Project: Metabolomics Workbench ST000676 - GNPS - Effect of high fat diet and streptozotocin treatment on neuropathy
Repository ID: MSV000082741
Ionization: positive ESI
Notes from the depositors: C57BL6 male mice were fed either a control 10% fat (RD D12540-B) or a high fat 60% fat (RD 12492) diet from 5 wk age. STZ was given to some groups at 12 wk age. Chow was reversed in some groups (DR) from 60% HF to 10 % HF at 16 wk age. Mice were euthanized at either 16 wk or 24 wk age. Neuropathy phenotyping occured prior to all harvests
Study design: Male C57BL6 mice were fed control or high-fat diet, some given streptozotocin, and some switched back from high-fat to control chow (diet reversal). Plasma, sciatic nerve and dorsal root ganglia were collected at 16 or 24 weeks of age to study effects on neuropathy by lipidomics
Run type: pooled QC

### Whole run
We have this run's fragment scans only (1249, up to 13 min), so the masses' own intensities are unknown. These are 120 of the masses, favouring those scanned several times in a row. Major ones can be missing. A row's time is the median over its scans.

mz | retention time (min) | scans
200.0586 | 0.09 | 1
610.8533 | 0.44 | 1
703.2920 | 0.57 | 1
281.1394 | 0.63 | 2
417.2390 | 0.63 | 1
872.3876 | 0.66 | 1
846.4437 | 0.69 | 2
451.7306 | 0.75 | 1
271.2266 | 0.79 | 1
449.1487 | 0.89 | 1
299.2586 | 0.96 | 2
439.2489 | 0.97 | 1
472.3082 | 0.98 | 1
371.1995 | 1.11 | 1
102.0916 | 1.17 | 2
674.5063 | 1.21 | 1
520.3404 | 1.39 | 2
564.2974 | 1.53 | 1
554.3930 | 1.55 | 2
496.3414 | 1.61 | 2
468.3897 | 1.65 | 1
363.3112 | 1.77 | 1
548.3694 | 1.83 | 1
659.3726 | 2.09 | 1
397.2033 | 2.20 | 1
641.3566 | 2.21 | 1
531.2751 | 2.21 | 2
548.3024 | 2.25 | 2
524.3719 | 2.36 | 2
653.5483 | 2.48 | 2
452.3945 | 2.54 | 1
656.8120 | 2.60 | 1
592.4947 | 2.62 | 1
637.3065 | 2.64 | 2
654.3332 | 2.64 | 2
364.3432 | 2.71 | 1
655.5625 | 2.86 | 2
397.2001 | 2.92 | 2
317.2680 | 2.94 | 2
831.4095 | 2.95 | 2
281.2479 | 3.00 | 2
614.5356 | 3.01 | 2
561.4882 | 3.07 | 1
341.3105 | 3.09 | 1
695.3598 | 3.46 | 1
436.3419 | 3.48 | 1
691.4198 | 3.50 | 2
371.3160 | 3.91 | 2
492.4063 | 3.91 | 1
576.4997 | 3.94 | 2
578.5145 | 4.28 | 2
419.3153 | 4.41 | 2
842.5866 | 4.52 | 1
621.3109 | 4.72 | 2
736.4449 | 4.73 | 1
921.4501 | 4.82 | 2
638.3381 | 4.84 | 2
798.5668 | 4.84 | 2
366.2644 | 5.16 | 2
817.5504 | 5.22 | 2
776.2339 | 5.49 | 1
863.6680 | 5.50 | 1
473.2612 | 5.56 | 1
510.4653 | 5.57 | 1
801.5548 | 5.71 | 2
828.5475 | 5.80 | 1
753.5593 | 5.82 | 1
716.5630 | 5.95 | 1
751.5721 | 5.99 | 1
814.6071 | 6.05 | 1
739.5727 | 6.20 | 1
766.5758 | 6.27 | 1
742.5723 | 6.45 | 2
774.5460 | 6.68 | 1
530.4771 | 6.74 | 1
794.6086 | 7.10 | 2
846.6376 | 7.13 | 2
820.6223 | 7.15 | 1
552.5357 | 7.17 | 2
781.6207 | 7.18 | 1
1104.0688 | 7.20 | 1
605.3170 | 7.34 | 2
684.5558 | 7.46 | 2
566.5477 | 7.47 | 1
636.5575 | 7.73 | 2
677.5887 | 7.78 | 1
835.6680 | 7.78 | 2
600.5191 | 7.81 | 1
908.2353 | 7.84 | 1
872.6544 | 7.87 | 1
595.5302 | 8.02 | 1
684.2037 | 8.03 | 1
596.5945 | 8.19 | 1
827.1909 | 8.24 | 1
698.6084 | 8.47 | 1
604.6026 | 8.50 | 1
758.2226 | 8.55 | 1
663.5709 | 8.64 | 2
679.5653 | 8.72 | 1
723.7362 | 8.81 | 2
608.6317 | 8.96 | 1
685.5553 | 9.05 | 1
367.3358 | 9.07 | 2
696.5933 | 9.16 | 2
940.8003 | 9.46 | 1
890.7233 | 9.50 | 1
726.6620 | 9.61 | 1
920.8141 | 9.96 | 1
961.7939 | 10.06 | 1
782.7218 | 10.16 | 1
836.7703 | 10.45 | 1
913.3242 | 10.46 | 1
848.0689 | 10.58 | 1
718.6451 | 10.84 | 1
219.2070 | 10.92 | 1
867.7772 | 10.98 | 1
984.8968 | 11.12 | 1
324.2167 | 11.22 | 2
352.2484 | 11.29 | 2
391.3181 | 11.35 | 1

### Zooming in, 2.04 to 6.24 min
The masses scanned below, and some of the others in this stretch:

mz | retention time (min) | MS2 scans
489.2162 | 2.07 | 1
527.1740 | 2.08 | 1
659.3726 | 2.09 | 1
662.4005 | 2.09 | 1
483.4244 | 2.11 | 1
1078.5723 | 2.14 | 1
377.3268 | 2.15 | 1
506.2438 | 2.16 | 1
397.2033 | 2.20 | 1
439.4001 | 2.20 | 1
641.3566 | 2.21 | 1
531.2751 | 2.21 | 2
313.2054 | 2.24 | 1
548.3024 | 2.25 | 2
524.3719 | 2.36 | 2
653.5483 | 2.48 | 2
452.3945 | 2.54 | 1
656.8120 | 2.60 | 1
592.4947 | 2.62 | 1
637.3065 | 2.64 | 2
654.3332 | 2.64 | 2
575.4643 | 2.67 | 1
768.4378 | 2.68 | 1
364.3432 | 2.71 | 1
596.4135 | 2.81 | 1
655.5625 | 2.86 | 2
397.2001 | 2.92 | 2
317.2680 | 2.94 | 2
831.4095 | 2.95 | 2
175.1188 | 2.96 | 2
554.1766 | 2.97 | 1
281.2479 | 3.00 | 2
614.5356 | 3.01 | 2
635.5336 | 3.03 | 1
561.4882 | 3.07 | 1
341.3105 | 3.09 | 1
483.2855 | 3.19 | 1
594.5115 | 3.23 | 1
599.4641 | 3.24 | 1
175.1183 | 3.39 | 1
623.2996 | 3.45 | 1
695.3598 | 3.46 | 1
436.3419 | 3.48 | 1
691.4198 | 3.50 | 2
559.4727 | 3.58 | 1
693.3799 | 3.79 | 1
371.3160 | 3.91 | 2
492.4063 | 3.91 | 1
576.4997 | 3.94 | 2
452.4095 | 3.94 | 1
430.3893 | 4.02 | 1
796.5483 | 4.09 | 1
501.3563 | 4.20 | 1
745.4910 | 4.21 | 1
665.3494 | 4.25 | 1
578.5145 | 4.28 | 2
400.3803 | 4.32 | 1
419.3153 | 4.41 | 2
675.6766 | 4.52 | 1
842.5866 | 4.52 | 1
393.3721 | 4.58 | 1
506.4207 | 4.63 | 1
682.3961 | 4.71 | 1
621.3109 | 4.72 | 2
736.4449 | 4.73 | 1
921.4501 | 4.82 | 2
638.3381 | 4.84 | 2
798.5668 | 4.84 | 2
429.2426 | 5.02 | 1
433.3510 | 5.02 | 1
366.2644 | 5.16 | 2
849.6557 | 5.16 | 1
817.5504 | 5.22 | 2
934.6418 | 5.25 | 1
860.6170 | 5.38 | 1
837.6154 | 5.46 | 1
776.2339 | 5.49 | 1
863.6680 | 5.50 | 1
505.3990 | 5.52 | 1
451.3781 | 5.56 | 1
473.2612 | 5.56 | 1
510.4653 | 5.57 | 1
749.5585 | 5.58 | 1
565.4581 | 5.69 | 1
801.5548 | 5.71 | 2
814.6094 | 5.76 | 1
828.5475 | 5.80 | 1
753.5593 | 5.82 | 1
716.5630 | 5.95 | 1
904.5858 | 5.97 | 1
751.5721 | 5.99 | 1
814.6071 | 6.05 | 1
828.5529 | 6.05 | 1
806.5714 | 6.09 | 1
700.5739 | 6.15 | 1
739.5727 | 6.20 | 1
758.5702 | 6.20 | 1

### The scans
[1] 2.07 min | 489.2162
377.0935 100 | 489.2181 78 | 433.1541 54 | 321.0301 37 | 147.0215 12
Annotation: Tentative composition C23H39O7P2+. Another ion of the same compound would help confirm this. Confidence 0.64.
Peaks:
  489.2181 = C23H39O7P2+ (precursor)
  433.1541 = C19H31O7P2+
  377.0935 = C15H23O7P2+
  321.0301 = C11H15O7P2+
  147.0215 = C5H8O3P+

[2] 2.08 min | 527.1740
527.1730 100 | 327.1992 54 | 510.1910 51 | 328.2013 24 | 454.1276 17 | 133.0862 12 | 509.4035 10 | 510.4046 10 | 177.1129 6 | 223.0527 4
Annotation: Tentative composition C23H38KO7P2+. Another ion of the same compound would help confirm this. Confidence 0.72.
Peaks:
  527.1730 = C23H38KO7P2+ (precursor)
  177.1129 = C8H17O4+
  133.0862 = C6H13O3+

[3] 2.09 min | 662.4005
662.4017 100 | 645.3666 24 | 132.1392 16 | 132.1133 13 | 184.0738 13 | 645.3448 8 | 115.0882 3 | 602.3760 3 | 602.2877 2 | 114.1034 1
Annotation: Fragments with one fitting formula: 132.1392 C7H18NO+, 132.1133 C5H14N3O+.

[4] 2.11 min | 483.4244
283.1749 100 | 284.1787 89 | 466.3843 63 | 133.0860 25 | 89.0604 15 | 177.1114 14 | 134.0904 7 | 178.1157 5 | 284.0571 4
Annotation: Fragments with one fitting formula: 133.0860 C6H13O3+, 89.0604 C4H9O2+.

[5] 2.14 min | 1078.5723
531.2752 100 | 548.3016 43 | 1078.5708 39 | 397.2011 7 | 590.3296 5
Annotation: Tentative composition C66H80NO12+. Another ion of the same compound would help confirm this. Some main peaks are unassigned, so the spectrum may be mixed.

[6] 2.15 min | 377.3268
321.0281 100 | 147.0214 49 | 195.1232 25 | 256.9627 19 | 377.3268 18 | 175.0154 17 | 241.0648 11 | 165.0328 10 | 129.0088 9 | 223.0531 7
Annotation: Tentative composition C21H45O5+.

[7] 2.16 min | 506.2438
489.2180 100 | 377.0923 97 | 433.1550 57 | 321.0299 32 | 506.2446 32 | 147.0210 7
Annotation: Likely formula C23H38O7P2 ([M+NH4]+, ion C23H42NO7P2+). Confidence 0.81.
Chance of each structure for C23H38O7P2 [M+NH4]+:
  CC(C)(C)c1cc(C(C)(C)C)c(OP2OCC3(CO2)COP(=O)(O)OC3)c(C(C)(C)C)c1 (in silico) (18%)
  not listed (82%)
Peaks:
  506.2446 = C23H42NO7P2+ (precursor)
  489.2180 = C23H39O7P2+
  433.1550 = C19H31O7P2+
  377.0923 = C15H23O7P2+
  321.0299 = C11H15O7P2+
  147.0210 = C5H8O3P+

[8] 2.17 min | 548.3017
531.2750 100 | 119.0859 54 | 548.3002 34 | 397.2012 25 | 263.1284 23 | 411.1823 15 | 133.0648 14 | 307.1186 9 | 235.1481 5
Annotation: Likely formula C33H38O6 ([M+NH4]+, ion C33H42NO6+). Confidence 0.90.
Peaks:
  548.3002 = C33H42NO6+ (precursor)
  531.2750 = C33H39O6+
  411.1823 = C24H27O6+
  397.2012 = C24H29O5+
  307.1186 = C16H19O6+
  263.1284 = C15H19O4+
  235.1481 = C18H19+
  133.0648 = C9H9O+
  119.0859 = C9H11+

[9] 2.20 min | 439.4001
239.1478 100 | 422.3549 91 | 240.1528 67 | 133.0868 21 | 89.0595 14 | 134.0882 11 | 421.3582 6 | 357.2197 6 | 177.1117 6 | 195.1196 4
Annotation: Fragments with one fitting formula: 133.0868 C6H13O3+, 89.0595 C4H9O2+.

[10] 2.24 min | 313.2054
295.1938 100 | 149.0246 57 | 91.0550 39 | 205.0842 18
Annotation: Losses from the precursor: H2O to 295.1938. Fragments with one fitting formula: 91.0550 C7H7+.

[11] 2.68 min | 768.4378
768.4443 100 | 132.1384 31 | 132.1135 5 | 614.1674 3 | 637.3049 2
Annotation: Fragments with one fitting formula: 132.1384 C7H18NO+, 132.1135 C5H14N3O+.

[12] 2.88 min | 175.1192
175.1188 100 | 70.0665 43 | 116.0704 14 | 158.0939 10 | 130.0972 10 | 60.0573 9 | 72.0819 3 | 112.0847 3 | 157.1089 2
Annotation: Putatively Arginine (C6H14N4O2, [M+H]+): N=C(N)NCCCC(N)C(=O)O. Belongs to Organic acids and derivatives / Carboxylic acids and derivatives.
Peaks:
  175.1188 = C6H15N4O2+ (precursor)
  157.1089 = C6H13N4O+
  130.0972 = C5H12N3O+
  116.0704 = C5H10NO2+ (piece *CCCC(N)C(=O)O)

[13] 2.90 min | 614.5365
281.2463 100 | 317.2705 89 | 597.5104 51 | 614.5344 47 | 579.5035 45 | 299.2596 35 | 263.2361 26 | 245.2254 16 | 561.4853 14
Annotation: Likely formula C36H68O6 ([M+NH4]+, ion C36H72NO6+). Confidence 0.91.
Peaks:
  614.5344 = C36H72NO6+ (precursor)
  597.5104 = C36H69O6+
  561.4853 = C36H65O4+
  317.2705 = C18H37O4+
  299.2596 = C18H35O3+
  281.2463 = C18H33O2+
  263.2361 = C18H31O+
  245.2254 = C18H29+

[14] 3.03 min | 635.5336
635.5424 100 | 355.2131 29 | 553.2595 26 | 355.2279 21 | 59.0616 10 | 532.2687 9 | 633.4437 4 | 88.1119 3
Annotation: Tentative composition C38H71N2O5+. Another ion of the same compound would help confirm this.

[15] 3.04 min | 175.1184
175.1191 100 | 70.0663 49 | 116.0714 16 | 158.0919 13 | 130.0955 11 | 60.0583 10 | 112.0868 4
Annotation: Level 2: Arginine | C6H14N4O2 | [M+H]+ | N=C(N)NCCCC(N)C(=O)O. Class: Organic acids and derivatives / Carboxylic acids and derivatives.
Peaks:
  175.1191 = C6H15N4O2+ (precursor)
  158.0919 = C6H12N3O2+
  116.0714 = C5H10NO2+ (piece *CCCC(N)C(=O)O)
  112.0868 = C5H10N3+

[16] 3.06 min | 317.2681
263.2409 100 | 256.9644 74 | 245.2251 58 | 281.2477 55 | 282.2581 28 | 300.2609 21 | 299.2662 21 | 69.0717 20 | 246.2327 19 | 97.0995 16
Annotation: Tentative composition C18H37O4+. A better scan would help confirm this.

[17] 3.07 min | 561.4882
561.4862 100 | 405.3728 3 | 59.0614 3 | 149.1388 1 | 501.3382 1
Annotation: Tentative composition C36H65O4+.

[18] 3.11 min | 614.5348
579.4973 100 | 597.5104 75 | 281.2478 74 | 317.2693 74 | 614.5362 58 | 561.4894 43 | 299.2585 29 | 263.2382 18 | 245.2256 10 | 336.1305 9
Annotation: Likely formula C36H68O6 ([M+NH4]+, ion C36H72NO6+). Confidence 0.89.
Peaks:
  614.5362 = C36H72NO6+ (precursor)
  597.5104 = C36H69O6+
  579.4973 = C36H67O5+
  561.4894 = C36H65O4+
  317.2693 = C18H37O4+
  299.2585 = C18H35O3+
  281.2478 = C18H33O2+
  263.2382 = C18H31O+
  245.2256 = C18H29+

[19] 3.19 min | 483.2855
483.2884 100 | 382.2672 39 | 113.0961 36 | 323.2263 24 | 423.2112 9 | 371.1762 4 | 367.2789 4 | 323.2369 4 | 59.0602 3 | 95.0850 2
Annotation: Fragments with one fitting formula: 95.0850 C7H11+, 59.0602 C2H7N2+.

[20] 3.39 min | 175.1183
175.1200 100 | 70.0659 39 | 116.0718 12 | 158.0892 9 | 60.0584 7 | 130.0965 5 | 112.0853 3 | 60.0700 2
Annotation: Level 2: Arginine | C6H14N4O2 | [M+H]+ | N=C(N)NCCCC(N)C(=O)O. (Carboxylic acids and derivatives).
Peaks:
  175.1200 = C6H15N4O2+ (precursor)
  70.0659 = C4H8N+

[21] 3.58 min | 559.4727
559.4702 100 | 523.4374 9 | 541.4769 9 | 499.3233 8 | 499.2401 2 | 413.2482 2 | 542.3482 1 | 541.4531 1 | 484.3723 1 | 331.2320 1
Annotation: No annotation.

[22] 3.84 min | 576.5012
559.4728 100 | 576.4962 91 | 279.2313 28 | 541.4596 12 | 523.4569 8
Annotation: Likely formula C36H62O4 ([M+NH4]+, ion C36H66NO4+). Confidence 0.96.
Peaks:
  576.4962 = C36H66NO4+ (precursor)
  559.4728 = C36H63O4+
  541.4596 = C36H61O3+
  279.2313 = C18H31O2+

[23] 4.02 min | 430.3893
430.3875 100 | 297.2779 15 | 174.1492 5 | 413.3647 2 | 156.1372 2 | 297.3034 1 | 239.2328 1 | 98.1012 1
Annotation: Likely formula C25H51NO4 ([M+H]+, ion C25H52NO4+). Confidence 0.95. Class: Fatty Acyls.
Chance of each structure for C25H51NO4 [M+H]+:
  CCCCCCCCCCCCCCCC(=O)OC(C)CN(CC(C)O)CC(C)O (in silico) (17%)
  not listed (83%)
Peaks:
  430.3875 = C25H52NO4+ (precursor)
  413.3647 = C25H49O4+
  297.2779 = C19H37O2+
  174.1492 = C9H20NO2+

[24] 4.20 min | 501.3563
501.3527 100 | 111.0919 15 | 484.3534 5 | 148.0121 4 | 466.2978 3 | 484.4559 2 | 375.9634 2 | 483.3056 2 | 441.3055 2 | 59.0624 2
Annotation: Fragments with one fitting formula: 111.0919 C6H11N2+.

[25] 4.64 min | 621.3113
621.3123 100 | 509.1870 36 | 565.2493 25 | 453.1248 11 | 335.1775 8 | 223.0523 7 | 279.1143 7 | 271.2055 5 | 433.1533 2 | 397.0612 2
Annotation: Likely formula C33H50O7P2 ([M+H]+, ion C33H51O7P2+). Confidence 0.94. Class: Benzene and substituted derivatives.
Peaks:
  621.3123 = C33H51O7P2+ (precursor)
  565.2493 = C29H43O7P2+
  509.1870 = C25H35O7P2+
  453.1248 = C21H27O7P2+
  433.1533 = C19H31O7P2+
  397.0612 = C17H19O7P2+
  335.1775 = C19H28O3P+
  279.1143 = C15H20O3P+
  271.2055 = C19H27O+
  223.0523 = C11H12O3P+

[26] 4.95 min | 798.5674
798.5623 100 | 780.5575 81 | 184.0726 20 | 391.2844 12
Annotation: Likely formula C44H80NO9P ([M+H]+, ion C44H81NO9P+). Confidence 0.91. Class: Glycerophospholipids.
Peaks:
  798.5623 = C44H81NO9P+ (precursor)
  780.5575 = C44H79NO8P+
  391.2844 = C24H39O4+
  184.0726 = C5H15NO4P+

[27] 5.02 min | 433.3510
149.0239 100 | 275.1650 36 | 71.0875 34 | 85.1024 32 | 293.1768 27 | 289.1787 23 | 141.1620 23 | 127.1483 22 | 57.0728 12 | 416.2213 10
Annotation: Fragments with one fitting formula: 127.1483 C9H19+.

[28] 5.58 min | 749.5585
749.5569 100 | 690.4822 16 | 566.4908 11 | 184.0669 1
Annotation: Likely formula C41H79N2O6P ([M+Na]+, ion C41H79N2NaO6P+). Confidence 0.99. Class: Sphingolipids.
Peaks:
  749.5569 = C41H79N2NaO6P+ (precursor)
  690.4822 = C38H70NNaO6P+

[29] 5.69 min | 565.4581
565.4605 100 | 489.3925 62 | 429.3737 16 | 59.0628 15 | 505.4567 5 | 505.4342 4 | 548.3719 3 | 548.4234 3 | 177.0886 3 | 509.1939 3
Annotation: Formula candidates: C33H61N2O5+, score 0.85. Top candidate: [M+H]+ of C33H60N2O5. Under C33H61N2O5+: assigned ions: 505.4342 C31H57N2O3+, 489.3925 C31H53O4+, 429.3737 C29H49O2+.

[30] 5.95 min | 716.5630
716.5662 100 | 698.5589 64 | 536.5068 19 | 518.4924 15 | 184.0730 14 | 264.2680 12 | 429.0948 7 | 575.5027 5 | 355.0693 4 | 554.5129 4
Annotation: Likely formula C40H77NO9 ([M+H]+, ion C40H78NO9+). Confidence 0.97. Class: Sphingolipids.
Peaks:
  716.5662 = C40H78NO9+ (precursor)
  698.5589 = C40H76NO8+
  575.5027 = C37H67O4+
  554.5129 = C34H68NO4+
  536.5068 = C34H66NO3+
  518.4924 = C34H64NO2+
  264.2680 = C18H34N+

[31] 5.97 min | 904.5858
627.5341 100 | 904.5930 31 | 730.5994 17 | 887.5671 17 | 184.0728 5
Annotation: Likely formula C47H83O13P ([M+NH4]+, ion C47H87NO13P+). Confidence 0.98. Class: Glycerophospholipids.
Peaks:
  904.5930 = C47H87NO13P+ (precursor)
  887.5671 = C47H84O13P+
  730.5994 = C45H80NO6+
  627.5341 = C41H71O4+
  184.0728 = C5H15NO4P+

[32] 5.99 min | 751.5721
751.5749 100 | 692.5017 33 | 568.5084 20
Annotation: Lipid SM 36:2;O2 (C41H81N2O6P, [M+Na]+); chains and positions are not fixed. Confidence 0.96.
Peaks:
  751.5749 = C41H81N2NaO6P+ (precursor)
  692.5017 = C38H72NNaO6P+

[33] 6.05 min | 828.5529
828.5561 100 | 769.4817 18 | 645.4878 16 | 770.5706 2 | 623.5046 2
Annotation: Likely formula C46H80NO8P ([M+Na]+, ion C46H80NNaO8P+). Confidence 0.92. Class: Glycerophospholipids.
Peaks:
  828.5561 = C46H80NNaO8P+ (precursor)
  769.4817 = C43H71NaO8P+

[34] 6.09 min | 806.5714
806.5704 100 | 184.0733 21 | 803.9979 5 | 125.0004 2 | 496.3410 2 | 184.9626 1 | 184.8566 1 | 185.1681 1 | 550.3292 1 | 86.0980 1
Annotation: Comes out with scan 33, and the two masses fit one molecule, C46H80NO8P, as [M+Na]+ there and [M+H]+ here. PC 38:6, C46H80NO8P, [M+H]+; phosphatidylcholine by its class-specific fragments.
Peaks:
  806.5704 = C46H81NO8P+ (precursor)
  550.3292 = C30H49NO6P+
  184.0733 = C5H15NO4P+
  125.0004 = C2H6O4P+

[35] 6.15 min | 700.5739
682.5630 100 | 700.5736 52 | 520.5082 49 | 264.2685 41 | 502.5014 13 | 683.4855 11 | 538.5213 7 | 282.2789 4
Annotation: HexCer 18:1;O2/16:0, C40H77NO8, [M+H]+; hexosylceramide by its class-specific fragments.
Peaks:
  700.5736 = C40H78NO8+ (precursor)
  682.5630 = C40H76NO7+
  538.5213 = C34H68NO3+
  520.5082 = C34H66NO2+
  282.2789 = C18H36NO+
  264.2685 = C18H34N+

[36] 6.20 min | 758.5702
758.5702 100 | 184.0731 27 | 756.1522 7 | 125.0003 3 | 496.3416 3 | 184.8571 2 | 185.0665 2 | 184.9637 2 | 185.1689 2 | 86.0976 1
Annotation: Fragments are those of a phosphatidylcholine. Mass fits PC 34:2, C42H80NO8P, as [M+H]+.
Peaks:
  758.5702 = C42H81NO8P+ (precursor)
  496.3416 = C24H51NO7P+
  184.0731 = C5H15NO4P+
  125.0003 = C2H6O4P+

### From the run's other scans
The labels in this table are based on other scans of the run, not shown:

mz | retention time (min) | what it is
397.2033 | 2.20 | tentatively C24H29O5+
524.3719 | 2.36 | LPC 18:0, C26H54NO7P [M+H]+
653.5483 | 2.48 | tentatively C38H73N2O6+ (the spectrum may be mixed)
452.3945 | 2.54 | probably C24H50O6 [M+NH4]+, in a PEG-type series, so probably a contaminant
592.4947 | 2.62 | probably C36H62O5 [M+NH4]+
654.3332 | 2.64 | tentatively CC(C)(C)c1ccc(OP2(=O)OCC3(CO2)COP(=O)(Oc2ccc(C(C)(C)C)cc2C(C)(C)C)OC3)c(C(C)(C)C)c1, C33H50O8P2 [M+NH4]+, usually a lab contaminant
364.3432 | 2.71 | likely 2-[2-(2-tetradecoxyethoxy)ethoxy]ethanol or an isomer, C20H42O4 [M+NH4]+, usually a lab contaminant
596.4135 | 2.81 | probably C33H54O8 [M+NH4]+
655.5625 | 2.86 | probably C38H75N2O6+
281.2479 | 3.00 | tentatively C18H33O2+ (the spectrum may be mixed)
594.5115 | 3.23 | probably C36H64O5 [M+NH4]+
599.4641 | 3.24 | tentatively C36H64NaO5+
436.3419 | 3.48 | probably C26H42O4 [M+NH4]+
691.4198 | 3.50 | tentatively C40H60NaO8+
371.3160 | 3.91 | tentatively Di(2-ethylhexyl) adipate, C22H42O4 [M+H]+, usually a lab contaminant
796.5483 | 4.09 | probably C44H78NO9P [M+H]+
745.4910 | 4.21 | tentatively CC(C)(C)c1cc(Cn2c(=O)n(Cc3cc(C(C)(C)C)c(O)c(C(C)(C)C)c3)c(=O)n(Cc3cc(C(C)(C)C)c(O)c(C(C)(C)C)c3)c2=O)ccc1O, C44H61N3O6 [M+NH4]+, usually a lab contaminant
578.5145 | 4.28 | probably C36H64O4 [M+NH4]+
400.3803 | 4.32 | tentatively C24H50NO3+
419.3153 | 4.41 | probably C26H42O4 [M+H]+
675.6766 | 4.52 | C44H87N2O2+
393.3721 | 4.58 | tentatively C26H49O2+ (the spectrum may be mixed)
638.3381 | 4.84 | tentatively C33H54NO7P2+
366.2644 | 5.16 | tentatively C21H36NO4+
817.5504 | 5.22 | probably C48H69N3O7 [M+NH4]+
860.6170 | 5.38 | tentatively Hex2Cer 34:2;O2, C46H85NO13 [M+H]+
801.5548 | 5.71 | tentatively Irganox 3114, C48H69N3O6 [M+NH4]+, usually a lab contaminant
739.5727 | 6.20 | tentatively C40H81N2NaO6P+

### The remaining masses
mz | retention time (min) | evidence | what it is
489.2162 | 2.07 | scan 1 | tentatively C23H39O7P2+
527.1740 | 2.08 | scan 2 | tentatively C23H38KO7P2+
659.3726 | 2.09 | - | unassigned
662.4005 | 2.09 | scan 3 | unassigned
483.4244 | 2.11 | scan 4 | unassigned
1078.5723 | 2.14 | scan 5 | tentatively C66H80NO12+ (the spectrum may be mixed)
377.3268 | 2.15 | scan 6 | tentatively C21H45O5+
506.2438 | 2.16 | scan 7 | probably C23H38O7P2 [M+NH4]+
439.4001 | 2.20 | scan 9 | unassigned
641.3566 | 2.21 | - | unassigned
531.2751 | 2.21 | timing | probably [M+H]+ of the molecule that gives 548.3024 (C33H38O6)
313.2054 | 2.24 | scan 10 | unassigned
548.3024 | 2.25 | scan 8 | probably C33H38O6 [M+NH4]+
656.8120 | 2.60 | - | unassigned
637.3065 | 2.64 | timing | probably [M+H]+ of the molecule that gives 654.3332 (C33H50O8P2), usually a lab contaminant
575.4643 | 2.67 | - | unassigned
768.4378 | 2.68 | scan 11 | unassigned
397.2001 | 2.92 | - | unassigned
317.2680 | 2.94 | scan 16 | tentatively C18H37O4+
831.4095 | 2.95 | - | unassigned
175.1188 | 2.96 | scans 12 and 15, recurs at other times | putatively Arginine, C6H14N4O2 [M+H]+ (perhaps background, or a peak's tail)
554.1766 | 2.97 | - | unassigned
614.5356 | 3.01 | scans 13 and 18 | probably C36H68O6 [M+NH4]+
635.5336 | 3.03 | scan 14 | tentatively C38H71N2O5+
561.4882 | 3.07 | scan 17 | tentatively C36H65O4+
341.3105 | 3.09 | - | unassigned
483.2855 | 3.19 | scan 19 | unassigned
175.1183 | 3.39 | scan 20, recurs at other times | putatively Arginine, C6H14N4O2 [M+H]+ (perhaps background, or a peak's tail)
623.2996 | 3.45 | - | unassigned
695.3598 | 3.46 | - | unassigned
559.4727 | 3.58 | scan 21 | unassigned
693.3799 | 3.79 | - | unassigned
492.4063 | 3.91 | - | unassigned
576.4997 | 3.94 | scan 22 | probably C36H62O4 [M+NH4]+
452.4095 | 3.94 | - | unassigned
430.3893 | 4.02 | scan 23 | probably C25H51NO4 [M+H]+
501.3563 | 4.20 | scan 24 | unassigned
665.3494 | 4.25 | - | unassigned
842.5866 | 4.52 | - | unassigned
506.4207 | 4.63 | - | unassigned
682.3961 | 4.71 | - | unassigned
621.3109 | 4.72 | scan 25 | probably C33H50O7P2 [M+H]+
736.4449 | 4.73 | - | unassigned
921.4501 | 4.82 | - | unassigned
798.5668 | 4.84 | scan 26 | probably C44H80NO9P [M+H]+
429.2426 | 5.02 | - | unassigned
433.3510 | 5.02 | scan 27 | unassigned
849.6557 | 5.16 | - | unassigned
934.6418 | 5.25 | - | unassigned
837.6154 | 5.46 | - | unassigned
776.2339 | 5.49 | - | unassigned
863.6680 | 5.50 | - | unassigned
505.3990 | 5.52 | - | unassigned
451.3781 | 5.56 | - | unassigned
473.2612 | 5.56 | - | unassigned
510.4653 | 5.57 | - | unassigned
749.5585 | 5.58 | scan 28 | probably C41H79N2O6P [M+Na]+
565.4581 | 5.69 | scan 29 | unassigned
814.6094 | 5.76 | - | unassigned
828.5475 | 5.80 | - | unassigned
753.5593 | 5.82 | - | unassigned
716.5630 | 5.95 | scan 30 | probably C40H77NO9 [M+H]+
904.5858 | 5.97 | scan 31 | probably C47H83O13P [M+NH4]+
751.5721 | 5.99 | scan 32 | SM 36:2;O2, C41H81N2O6P [M+Na]+
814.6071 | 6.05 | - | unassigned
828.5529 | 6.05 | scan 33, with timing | probably [M+Na]+ of the molecule that gives 806.5714 (PC 38:6)
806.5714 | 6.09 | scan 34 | PC 38:6, C46H80NO8P [M+H]+
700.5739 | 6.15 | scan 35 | HexCer 18:1;O2/16:0, C40H77NO8 [M+H]+
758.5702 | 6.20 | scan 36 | PC 34:2, C42H80NO8P [M+H]+

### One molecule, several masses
- At 2.25 min, 2 masses probably come from one molecule, C33H38O6: 548.3024 [M+NH4]+ and 531.2751 [M+H]+.
- At 2.64 min, 2 masses probably come from one molecule, tentatively CC(C)(C)c1ccc(OP2(=O)OCC3(CO2)COP(=O)(Oc2ccc(C(C)(C)C)cc2C(C)(C)C)OC3)c(C(C)(C)C)c1 (C33H50O8P2), usually a lab contaminant: 654.3332 [M+NH4]+ and 637.3065 [M+H]+.
- At 6.09 min, 2 masses probably come from one molecule, PC 38:6 (C46H80NO8P): 806.5714 [M+H]+ and 828.5529 [M+Na]+.